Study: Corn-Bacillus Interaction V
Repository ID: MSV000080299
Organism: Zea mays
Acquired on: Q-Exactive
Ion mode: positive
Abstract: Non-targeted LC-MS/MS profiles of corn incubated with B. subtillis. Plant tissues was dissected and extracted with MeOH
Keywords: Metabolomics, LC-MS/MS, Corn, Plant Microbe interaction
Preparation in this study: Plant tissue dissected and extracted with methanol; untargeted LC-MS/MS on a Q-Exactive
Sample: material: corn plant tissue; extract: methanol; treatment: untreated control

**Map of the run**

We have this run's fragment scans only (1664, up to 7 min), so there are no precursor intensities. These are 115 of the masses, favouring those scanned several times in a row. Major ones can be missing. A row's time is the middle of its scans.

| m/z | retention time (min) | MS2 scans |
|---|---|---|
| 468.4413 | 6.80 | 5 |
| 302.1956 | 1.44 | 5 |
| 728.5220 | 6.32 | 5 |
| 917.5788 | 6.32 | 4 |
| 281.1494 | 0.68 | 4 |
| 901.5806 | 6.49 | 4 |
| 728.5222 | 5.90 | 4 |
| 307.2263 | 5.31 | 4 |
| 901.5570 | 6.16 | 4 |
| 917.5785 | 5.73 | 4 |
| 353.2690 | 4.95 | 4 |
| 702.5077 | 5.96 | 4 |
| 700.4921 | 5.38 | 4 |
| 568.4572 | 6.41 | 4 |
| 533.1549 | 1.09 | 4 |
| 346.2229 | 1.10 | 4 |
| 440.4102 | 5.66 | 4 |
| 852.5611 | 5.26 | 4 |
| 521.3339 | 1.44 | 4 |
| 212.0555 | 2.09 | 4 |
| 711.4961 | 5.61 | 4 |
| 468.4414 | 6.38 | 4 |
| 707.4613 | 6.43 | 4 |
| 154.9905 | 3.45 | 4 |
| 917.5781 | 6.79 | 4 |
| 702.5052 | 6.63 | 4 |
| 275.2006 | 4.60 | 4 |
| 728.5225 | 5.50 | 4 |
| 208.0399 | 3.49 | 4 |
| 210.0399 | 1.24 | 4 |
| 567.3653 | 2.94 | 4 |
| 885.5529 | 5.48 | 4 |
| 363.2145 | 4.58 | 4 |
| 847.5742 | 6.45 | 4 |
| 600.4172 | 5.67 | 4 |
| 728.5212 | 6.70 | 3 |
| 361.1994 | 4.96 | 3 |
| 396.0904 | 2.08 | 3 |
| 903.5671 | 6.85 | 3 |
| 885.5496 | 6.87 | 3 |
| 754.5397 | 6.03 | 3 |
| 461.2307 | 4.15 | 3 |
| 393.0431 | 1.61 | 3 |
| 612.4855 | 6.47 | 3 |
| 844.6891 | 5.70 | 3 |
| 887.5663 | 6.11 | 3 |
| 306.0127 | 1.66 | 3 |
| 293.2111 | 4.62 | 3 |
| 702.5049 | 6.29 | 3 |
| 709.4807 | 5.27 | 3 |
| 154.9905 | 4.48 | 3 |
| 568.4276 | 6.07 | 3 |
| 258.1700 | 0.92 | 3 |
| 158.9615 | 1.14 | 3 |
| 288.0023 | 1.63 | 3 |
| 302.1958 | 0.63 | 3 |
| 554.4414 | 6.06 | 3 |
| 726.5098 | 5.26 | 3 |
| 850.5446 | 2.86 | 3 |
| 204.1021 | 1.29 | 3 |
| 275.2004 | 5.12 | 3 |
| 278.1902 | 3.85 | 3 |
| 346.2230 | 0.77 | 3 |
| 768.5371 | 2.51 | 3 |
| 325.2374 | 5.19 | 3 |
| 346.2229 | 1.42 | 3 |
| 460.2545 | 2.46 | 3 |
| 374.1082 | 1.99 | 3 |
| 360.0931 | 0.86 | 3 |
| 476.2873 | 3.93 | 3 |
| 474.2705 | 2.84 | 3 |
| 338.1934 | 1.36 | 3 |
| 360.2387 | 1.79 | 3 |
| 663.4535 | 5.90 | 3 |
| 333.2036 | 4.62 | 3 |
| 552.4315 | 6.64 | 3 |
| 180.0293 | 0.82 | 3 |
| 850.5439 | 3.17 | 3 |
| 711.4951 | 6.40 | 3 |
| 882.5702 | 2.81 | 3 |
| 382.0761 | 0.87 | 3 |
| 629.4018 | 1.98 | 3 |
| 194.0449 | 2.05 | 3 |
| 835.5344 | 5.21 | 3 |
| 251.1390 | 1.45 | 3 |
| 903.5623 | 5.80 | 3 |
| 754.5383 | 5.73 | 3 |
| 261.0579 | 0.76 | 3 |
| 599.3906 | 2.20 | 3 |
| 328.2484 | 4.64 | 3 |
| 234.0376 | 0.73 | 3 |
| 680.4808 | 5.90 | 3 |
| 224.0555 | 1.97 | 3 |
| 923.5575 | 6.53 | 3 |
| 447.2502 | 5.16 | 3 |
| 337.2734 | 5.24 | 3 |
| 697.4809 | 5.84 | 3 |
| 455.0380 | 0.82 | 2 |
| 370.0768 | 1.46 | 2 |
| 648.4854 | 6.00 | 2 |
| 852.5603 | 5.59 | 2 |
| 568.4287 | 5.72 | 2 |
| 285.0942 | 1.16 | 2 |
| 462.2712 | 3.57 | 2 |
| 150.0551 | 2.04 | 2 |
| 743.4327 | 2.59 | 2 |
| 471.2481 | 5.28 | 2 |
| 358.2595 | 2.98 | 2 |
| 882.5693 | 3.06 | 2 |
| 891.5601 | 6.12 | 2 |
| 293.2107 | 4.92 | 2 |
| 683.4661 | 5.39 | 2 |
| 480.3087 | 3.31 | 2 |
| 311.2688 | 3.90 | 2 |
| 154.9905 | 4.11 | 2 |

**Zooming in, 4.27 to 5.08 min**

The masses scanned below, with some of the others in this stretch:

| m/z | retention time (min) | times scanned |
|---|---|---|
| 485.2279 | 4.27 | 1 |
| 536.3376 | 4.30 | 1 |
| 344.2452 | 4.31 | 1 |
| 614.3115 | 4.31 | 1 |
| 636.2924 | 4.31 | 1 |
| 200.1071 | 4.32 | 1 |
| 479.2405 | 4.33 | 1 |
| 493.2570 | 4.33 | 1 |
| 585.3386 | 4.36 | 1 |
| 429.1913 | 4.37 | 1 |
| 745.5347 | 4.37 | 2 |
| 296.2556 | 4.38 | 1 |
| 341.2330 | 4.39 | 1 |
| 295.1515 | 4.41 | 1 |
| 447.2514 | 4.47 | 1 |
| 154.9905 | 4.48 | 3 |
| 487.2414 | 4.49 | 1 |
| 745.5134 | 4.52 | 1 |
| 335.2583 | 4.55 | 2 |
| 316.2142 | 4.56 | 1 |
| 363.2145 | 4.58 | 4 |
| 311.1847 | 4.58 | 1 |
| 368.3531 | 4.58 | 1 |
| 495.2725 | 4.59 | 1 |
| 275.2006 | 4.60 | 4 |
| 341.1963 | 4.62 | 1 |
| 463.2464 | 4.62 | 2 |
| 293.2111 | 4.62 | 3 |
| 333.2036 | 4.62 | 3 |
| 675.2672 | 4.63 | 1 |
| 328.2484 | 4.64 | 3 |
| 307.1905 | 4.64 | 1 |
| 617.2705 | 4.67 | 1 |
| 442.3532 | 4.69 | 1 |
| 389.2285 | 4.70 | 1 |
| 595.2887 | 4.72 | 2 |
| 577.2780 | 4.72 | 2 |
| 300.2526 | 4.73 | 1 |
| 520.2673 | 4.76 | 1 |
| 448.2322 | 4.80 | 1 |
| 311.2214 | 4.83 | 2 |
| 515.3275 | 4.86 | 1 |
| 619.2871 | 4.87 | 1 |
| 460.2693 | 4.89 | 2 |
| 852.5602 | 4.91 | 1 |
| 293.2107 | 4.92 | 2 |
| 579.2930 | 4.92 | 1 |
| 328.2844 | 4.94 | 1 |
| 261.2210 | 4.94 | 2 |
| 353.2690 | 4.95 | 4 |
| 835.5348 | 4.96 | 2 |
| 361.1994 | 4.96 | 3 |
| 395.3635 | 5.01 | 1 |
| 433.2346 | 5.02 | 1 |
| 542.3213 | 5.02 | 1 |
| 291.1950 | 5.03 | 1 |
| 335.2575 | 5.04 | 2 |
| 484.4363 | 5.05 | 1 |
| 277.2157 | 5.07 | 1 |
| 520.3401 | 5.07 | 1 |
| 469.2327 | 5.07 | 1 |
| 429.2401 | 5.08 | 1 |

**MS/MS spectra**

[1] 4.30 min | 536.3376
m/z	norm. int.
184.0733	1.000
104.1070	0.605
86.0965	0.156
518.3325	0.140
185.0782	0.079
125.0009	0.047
Tentatively the lipid LPC 18:2;O (C26H50NO8P, [M+H]+). Estimated probability 0.95.
Peak formulas, by exact mass:
- 86.0965 = C5H12N+
- 104.1070 = C5H14NO+
- 184.0733 = C5H15NO4P+

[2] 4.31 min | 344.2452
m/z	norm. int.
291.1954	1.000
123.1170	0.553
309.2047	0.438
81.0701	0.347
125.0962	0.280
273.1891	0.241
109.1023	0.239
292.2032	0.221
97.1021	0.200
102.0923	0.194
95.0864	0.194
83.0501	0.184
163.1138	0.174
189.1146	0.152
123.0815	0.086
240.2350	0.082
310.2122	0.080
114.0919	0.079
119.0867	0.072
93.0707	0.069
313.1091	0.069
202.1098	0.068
C18H34NO5+; most likely C18H30O5 as [M+NH4]+. No structure assigned. Estimated probability 0.84.
Peak formulas, by exact mass:
- 81.0701 = C6H9+
- 83.0501 = C5H7O+
- 93.0707 = C7H9+
- 95.0864 = C7H11+
- 97.1021 = C7H13+
- 125.0962 = C8H13O+
- 189.1146 = C12H15NO+•
- 291.1954 = C18H27O3+
- 292.2032 = C18H28O3+•
- 309.2047 = C18H29O4+

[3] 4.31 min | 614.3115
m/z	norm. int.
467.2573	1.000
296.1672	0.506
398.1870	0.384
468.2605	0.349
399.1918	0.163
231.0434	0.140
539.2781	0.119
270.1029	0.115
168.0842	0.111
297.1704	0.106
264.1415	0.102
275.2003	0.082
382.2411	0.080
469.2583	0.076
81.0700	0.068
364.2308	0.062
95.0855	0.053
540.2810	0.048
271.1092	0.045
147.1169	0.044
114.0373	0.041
C29H48N3O9S+; most likely C29H47N3O9S as [M+H]+. No structure assigned. Estimated probability 0.81. Likely class: Carboxylic acids and derivatives. Another ion of the same compound would help confirm this.
Peak formulas, by exact mass:
- 81.0700 = C6H9+
- 95.0855 = C7H11+
- 114.0373 = C5H8NS+
- 147.1169 = C11H15+
- 168.0842 = C9H14NS+
- 264.1415 = C15H22NOS+
- 270.1029 = C18H12N3+
- 275.2003 = C18H27O2+
- 296.1672 = C16H26NO2S+
- 382.2411 = C21H36NO3S+
- 539.2781 = C27H43N2O7S+

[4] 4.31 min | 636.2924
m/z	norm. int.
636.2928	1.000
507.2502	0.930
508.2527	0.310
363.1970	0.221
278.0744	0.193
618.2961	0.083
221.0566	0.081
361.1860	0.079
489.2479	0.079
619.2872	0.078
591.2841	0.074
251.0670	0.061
Comes out with scan 3, and the two masses fit one molecule, C29H47N3O9S, as [M+H]+ there and [M+Na]+ here. That would make the ion C29H47N3NaO9S+.
Peak formulas, by exact mass:
- 361.1860 = C17H29O8+
- 507.2502 = C24H40N2NaO6S+
- 636.2928 = precursor

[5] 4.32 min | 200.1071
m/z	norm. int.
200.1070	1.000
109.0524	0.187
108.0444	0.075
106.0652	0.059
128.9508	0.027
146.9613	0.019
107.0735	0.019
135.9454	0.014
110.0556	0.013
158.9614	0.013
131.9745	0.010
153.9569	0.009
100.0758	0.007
C13H14NO+; most likely C13H13NO as [M+H]+. No structure assigned. Estimated probability 1.00. Likely class: Benzene and substituted derivatives.
Possible structures for C13H13NO [M+H]+ (probability):
- p-(p-Toluidino)phenol, Cc1ccc(Nc2ccc(O)cc2)cc1: 16%
- 4-(2-methylanilino)phenol, Cc1ccccc1Nc1ccc(O)cc1: 3%
- something else: 81%
Peak formulas, by exact mass:
- 100.0758 = C5H10NO+
- 106.0652 = C7H8N+
- 108.0444 = C6H6NO+
- 109.0524 = C6H7NO+•
- 200.1070 = precursor

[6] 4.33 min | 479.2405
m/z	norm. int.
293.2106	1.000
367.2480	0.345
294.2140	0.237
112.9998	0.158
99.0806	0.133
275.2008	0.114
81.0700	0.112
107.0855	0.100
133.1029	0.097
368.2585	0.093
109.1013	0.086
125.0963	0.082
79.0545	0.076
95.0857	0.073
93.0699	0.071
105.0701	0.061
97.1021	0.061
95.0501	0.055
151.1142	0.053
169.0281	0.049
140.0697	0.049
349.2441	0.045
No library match. Formula: undetermined. Fragments with one fitting formula: 109.1013 C8H13+, 107.0855 C8H11+, 105.0701 C8H9+, 97.1021 C7H13+, 95.0857 C7H11+, 95.0501 C6H7O+, 93.0699 C7H9+, 81.0700 C6H9+, 79.0545 C6H7+.

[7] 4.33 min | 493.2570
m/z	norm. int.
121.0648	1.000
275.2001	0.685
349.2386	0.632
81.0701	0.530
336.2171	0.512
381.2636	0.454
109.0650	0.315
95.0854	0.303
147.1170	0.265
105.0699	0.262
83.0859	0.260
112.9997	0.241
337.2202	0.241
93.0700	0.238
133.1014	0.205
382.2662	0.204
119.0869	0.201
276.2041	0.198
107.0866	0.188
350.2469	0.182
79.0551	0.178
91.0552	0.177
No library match. Formula: undetermined. Fragments with one fitting formula: 147.1170 C11H15+, 133.1014 C10H13+, 107.0866 C8H11+, 105.0699 C8H9+, 95.0854 C7H11+, 93.0700 C7H9+, 91.0552 C7H7+, 83.0859 C6H11+, 81.0701 C6H9+, 79.0551 C6H7+. Possible markers: 91.0552 (benzyl or tropylium).

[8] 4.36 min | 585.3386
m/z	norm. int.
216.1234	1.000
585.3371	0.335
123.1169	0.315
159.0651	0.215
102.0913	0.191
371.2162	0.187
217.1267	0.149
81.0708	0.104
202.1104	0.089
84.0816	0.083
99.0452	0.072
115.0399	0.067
Tentative composition C29H49N2O10+. Estimated probability 0.58.
Peak formulas, by exact mass:
- 81.0708 = C6H9+
- 84.0816 = C5H10N+
- 102.0913 = C5H12NO+
- 115.0399 = C5H7O3+
- 159.0651 = C7H11O4+
- 216.1234 = C10H18NO4+
- 371.2162 = C18H31N2O6+
- 585.3371 = precursor

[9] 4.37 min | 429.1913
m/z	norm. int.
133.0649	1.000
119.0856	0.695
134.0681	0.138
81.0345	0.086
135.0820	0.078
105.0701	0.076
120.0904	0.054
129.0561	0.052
Tentative composition C24H29O7+. Estimated probability 0.88.
Peak formulas, by exact mass:
- 81.0345 = C5H5O+
- 105.0701 = C8H9+
- 119.0856 = C9H11+
- 133.0649 = C9H9O+

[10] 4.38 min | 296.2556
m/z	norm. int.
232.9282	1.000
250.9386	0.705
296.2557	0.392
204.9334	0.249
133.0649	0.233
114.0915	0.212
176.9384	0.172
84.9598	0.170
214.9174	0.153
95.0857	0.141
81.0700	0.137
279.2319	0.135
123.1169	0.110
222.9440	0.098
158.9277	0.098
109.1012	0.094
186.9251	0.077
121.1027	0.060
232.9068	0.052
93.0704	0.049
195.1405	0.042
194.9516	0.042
Ion formula C16H35NNaO2+; adduct and structure open. Another ion of the same compound would help confirm this. Some main peaks are unassigned, so the spectrum may be mixed.

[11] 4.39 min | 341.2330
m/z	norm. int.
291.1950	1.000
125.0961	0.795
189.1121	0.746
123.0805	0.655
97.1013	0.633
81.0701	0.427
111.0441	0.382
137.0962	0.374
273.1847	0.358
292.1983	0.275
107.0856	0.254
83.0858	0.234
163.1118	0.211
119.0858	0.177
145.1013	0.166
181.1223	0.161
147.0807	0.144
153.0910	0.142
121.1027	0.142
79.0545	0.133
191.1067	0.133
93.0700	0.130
Tentatively the lipid FA 18:3;O3 methyl ester (C19H32O5, [M+H]+). Estimated probability 0.57.
Peak formulas, by exact mass:
- 79.0545 = C6H7+
- 81.0701 = C6H9+
- 83.0858 = C6H11+
- 93.0700 = C7H9+
- 97.1013 = C7H13+
- 107.0856 = C8H11+
- 111.0441 = C6H7O2+
- 119.0858 = C9H11+
- 123.0805 = C8H11O+
- 125.0961 = C8H13O+
- 137.0962 = C9H13O+
- 145.1013 = C11H13+
- 147.0807 = C10H11O+
- 153.0910 = C9H13O2+
- 163.1118 = C11H15O+
- 181.1223 = C11H17O2+
- 189.1121 = C9H17O4+
- 273.1847 = C18H25O2+
- 291.1950 = C18H27O3+

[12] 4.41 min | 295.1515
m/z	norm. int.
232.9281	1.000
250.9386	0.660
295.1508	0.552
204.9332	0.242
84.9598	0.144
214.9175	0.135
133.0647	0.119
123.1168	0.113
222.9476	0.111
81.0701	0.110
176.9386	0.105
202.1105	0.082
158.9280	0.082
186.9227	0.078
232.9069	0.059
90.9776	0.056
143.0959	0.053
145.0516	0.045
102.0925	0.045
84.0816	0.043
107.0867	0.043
C14H24NaO5+; most likely C14H24O5 as [M+Na]+. No structure assigned. Some main peaks are unassigned, so the spectrum may be mixed.

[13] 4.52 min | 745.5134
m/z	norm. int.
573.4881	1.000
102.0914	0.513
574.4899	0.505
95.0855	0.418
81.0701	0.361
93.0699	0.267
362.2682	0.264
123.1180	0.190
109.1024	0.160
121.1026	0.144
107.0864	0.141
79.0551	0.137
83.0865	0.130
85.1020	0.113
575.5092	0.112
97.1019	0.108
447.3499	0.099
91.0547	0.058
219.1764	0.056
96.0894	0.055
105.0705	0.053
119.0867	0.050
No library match. Formula: undetermined. Fragments with one fitting formula: 107.0864 C8H11+, 105.0705 C8H9+, 97.1019 C7H13+, 95.0855 C7H11+, 93.0699 C7H9+, 91.0547 C7H7+, 85.1020 C6H13+, 83.0865 C6H11+, 81.0701 C6H9+, 79.0551 C6H7+.

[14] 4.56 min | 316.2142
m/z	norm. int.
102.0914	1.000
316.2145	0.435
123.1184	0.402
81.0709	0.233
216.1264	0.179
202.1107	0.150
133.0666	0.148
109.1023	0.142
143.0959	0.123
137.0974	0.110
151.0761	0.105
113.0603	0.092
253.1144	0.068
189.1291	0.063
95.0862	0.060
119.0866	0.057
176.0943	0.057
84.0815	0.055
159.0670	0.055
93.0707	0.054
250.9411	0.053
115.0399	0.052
Tentative composition C16H30NO5+. A better scan would help confirm this. Estimated probability 0.64.
Peak formulas, by exact mass:
- 81.0709 = C6H9+
- 93.0707 = C7H9+
- 95.0862 = C7H11+
- 113.0603 = C6H9O2+
- 115.0399 = C5H7O3+
- 151.0761 = C9H11O2+
- 316.2145 = precursor

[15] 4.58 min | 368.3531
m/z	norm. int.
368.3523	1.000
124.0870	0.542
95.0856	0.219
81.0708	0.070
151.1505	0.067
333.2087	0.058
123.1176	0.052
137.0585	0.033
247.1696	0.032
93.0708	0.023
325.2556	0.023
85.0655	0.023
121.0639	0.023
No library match. Formula: undetermined. Fragments with one fitting formula: 95.0856 C7H11+, 81.0708 C6H9+.

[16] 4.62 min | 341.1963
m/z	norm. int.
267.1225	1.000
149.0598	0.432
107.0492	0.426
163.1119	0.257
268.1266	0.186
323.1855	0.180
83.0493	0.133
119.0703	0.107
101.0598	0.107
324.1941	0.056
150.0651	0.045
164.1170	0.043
Ion formula C18H29O6+; adduct and structure open. Estimated probability 1.00. Likely class: Benzene and substituted derivatives.
Peak formulas, by exact mass:
- 83.0493 = C5H7O+
- 101.0598 = C5H9O2+
- 107.0492 = C7H7O+
- 119.0703 = C5H11O3+
- 149.0598 = C9H9O2+
- 163.1119 = C11H15O+
- 267.1225 = C14H19O5+
- 323.1855 = C18H27O5+

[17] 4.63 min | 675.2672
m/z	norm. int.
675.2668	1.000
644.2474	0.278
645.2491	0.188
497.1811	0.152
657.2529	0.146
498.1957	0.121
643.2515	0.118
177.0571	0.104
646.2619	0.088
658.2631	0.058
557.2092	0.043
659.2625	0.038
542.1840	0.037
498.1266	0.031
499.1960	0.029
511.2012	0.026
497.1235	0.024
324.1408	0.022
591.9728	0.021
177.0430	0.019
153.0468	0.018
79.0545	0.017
Ion C32H40FN4O11+; neutral C32H39FN4O11, RDBE 15; structure open.
Peak formulas, by exact mass:
- 153.0468 = C7H6FN2O+
- 177.0571 = C8H6FN4+
- 557.2092 = C29H32FNO9+•
- 644.2474 = C31H37FN4O10+•
- 646.2619 = C31H39FN4O10+•
- 657.2529 = C32H38FN4O10+
- 658.2631 = C32H39FN4O10+•
- 675.2668 = precursor

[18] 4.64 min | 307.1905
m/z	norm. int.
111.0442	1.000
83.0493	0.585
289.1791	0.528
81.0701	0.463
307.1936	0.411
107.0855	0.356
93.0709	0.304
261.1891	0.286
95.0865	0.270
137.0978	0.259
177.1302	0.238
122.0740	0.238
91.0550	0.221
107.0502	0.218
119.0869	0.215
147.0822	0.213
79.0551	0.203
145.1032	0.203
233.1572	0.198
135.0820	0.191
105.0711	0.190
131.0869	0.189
Ion formula C18H27O4+; adduct and structure open. Estimated probability 0.99.
Peak formulas, by exact mass:
- 79.0551 = C6H7+
- 81.0701 = C6H9+
- 83.0493 = C5H7O+
- 91.0550 = C7H7+
- 93.0709 = C7H9+
- 95.0865 = C7H11+
- 107.0855 = C8H11+
- 111.0442 = C6H7O2+
- 289.1791 = C18H25O3+
- 307.1936 = precursor

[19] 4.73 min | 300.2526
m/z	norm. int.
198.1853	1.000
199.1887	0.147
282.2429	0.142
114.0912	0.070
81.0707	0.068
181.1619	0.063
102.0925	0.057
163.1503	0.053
C17H34NO3+; most likely C17H33NO3 as [M+H]+. No structure assigned. Estimated probability 0.99. Likely class: Fatty Acyls.
Possible structures for C17H33NO3 [M+H]+ (probability):
- 12-(pentanoylamino)dodecanoic acid, CCCCC(=O)NCCCCCCCCCCCC(=O)O: 47%
- something else: 53%
Peak formulas, by exact mass:
- 81.0707 = C6H9+
- 114.0912 = C6H12NO+
- 198.1853 = C12H24NO+
- 282.2429 = C17H32NO2+

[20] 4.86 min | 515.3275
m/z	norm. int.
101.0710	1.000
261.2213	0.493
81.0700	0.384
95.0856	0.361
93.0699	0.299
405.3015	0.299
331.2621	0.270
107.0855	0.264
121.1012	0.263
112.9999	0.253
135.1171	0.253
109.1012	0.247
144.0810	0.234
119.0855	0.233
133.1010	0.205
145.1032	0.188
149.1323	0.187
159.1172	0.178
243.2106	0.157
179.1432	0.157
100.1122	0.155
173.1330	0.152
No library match. Formula candidates: C33H43N2O3+ 0.11. Fragments with one fitting formula: 173.1330 C13H17+, 159.1172 C12H15+, 149.1323 C11H17+, 144.0810 C10H10N+, 135.1171 C10H15+, 133.1010 C10H13+, 121.1012 C9H13+, 119.0855 C9H11+, 109.1012 C8H13+, 107.0855 C8H11+, 101.0710 C4H9N2O+, 100.1122 C6H14N+, 95.0856 C7H11+, 93.0699 C7H9+, 81.0700 C6H9+.

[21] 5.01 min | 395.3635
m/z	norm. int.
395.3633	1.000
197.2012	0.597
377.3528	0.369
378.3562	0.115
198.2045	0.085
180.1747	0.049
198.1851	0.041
Tentative composition C24H47N2O2+. Estimated probability 0.78.
Peak formulas, by exact mass:
- 180.1747 = C12H22N+
- 197.2012 = C12H25N2+
- 198.1851 = C12H24NO+
- 377.3528 = C24H45N2O+
- 395.3633 = precursor

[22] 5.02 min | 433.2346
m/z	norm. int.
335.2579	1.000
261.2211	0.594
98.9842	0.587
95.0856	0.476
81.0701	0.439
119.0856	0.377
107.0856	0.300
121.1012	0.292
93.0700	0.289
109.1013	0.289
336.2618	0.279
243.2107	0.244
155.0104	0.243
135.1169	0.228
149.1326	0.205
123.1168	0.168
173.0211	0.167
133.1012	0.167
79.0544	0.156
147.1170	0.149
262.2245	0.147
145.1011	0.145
C21H38O7P+; most likely C21H37O7P as [M+H]+. No structure assigned. Estimated probability 0.96. Likely class: Glycerophospholipids.
Peak formulas, by exact mass:
- 79.0544 = C6H7+
- 81.0701 = C6H9+
- 93.0700 = C7H9+
- 95.0856 = C7H11+
- 98.9842 = H4O4P+
- 107.0856 = C8H11+
- 109.1013 = C8H13+
- 119.0856 = C9H11+
- 121.1012 = C9H13+
- 133.1012 = C10H13+
- 135.1169 = C10H15+
- 145.1011 = C11H13+
- 147.1170 = C11H15+
- 149.1326 = C11H17+
- 155.0104 = C3H8O5P+
- 173.0211 = C3H10O6P+
- 243.2107 = C18H27+
- 261.2211 = C18H29O+
- 335.2579 = C21H35O3+

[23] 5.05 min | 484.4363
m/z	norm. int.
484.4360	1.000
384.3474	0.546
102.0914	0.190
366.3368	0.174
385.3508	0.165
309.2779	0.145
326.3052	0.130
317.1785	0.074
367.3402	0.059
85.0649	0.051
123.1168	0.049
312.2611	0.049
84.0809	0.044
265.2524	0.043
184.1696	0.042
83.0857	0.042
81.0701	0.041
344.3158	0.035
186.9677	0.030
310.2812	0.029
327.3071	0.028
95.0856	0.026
Ion formula C29H58NO4+; adduct and structure open. Estimated probability 0.96. Likely class: Fatty Acyls.
Peak formulas, by exact mass:
- 81.0701 = C6H9+
- 83.0857 = C6H11+
- 84.0809 = C5H10N+
- 85.0649 = C5H9O+
- 95.0856 = C7H11+
- 102.0914 = C5H12NO+
- 184.1696 = C11H22NO+
- 265.2524 = C18H33O+
- 309.2779 = C20H37O2+
- 326.3052 = C20H40NO2+
- 344.3158 = C20H42NO3+
- 366.3368 = C23H44NO2+
- 384.3474 = C23H46NO3+
- 484.4360 = precursor

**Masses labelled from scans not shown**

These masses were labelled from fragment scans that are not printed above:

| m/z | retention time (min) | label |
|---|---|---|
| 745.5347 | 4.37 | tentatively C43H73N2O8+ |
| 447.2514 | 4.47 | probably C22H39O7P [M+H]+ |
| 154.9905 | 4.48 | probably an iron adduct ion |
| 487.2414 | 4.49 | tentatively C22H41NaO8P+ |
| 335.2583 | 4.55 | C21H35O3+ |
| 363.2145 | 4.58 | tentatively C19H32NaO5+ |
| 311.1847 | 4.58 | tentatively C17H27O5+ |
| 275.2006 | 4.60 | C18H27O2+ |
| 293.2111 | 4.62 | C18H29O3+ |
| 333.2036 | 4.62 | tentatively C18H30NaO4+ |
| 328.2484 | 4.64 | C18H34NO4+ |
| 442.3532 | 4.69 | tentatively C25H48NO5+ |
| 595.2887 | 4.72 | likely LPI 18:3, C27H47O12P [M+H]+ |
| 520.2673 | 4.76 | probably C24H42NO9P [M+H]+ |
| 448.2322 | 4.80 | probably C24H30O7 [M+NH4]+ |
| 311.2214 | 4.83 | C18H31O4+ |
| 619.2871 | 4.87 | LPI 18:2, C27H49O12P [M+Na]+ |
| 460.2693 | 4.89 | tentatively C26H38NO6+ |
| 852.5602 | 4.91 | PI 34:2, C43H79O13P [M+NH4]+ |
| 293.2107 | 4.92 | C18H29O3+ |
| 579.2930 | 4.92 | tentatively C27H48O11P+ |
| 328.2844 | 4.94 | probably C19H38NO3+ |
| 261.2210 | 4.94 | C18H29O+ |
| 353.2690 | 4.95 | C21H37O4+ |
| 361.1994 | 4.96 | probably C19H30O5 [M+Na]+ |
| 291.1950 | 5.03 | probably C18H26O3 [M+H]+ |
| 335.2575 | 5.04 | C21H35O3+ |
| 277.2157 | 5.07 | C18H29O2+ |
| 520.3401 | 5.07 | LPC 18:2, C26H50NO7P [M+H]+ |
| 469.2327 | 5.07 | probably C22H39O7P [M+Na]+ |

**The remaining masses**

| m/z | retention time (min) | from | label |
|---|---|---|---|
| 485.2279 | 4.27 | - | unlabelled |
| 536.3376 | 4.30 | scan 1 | tentatively LPC 18:2;O, C26H50NO8P [M+H]+ |
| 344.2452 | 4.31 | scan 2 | probably C18H30O5 [M+NH4]+ |
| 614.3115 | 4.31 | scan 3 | probably C29H47N3O9S [M+H]+ |
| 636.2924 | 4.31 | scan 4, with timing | probably [M+Na]+ of the molecule that gives 614.3115 (C29H47N3O9S) |
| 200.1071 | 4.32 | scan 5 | probably C13H13NO [M+H]+ |
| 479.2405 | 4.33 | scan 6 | unlabelled |
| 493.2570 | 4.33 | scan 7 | unlabelled |
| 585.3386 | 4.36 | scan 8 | tentatively C29H49N2O10+ |
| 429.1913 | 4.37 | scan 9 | tentatively C24H29O7+ |
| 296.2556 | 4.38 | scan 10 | probably C16H35NNaO2+ (the spectrum may be mixed) |
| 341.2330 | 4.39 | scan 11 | tentatively FA 18:3;O3 methyl ester, C19H32O5 [M+H]+ |
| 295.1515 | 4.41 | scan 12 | probably C14H24O5 [M+Na]+ (the spectrum may be mixed) |
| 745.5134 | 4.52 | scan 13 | unlabelled |
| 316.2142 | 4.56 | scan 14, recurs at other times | tentatively C16H30NO5+ (perhaps background, or a peak's tail) |
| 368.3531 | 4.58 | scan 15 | unlabelled |
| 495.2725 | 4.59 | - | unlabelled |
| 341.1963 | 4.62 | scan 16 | C18H29O6+ |
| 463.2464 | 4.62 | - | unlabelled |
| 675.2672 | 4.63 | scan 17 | C32H40FN4O11+ |
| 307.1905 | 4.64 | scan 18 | C18H27O4+ |
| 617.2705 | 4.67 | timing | probably [M+Na]+ of the molecule that gives 595.2887 (likely LPI 18:3) |
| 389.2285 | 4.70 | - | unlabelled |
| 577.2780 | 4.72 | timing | probably [M+H-H2O]+ of the molecule that gives 595.2887 (likely LPI 18:3) |
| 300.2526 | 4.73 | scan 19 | probably C17H33NO3 [M+H]+ |
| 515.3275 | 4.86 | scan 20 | unlabelled |
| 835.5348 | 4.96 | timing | probably [M+H]+ of the molecule that gives 852.5602 (PI 34:2) |
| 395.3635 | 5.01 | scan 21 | tentatively C24H47N2O2+ |
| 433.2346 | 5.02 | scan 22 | probably C21H37O7P [M+H]+ |
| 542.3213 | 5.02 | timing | probably [M+Na]+ of the molecule that gives 520.3401 (LPC 18:2) |
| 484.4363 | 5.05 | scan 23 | C29H58NO4+ |
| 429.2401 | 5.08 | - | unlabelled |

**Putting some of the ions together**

- At 4.31 min, 2 masses probably come from one molecule, C29H47N3O9S: 614.3115 [M+H]+ and 636.2924 [M+Na]+.
- At 4.72 min, 3 masses probably come from one molecule, likely LPI 18:3 (C27H47O12P): 595.2887 [M+H]+, 617.2705 [M+Na]+ and 577.2780 [M+H-H2O]+.
- At 4.91 min, 2 masses probably come from one molecule, PI 34:2 (C43H79O13P): 852.5602 [M+NH4]+ and 835.5348 [M+H]+.
- At 5.07 min, 2 masses probably come from one molecule, LPC 18:2 (C26H50NO7P): 520.3401 [M+H]+ and 542.3213 [M+Na]+.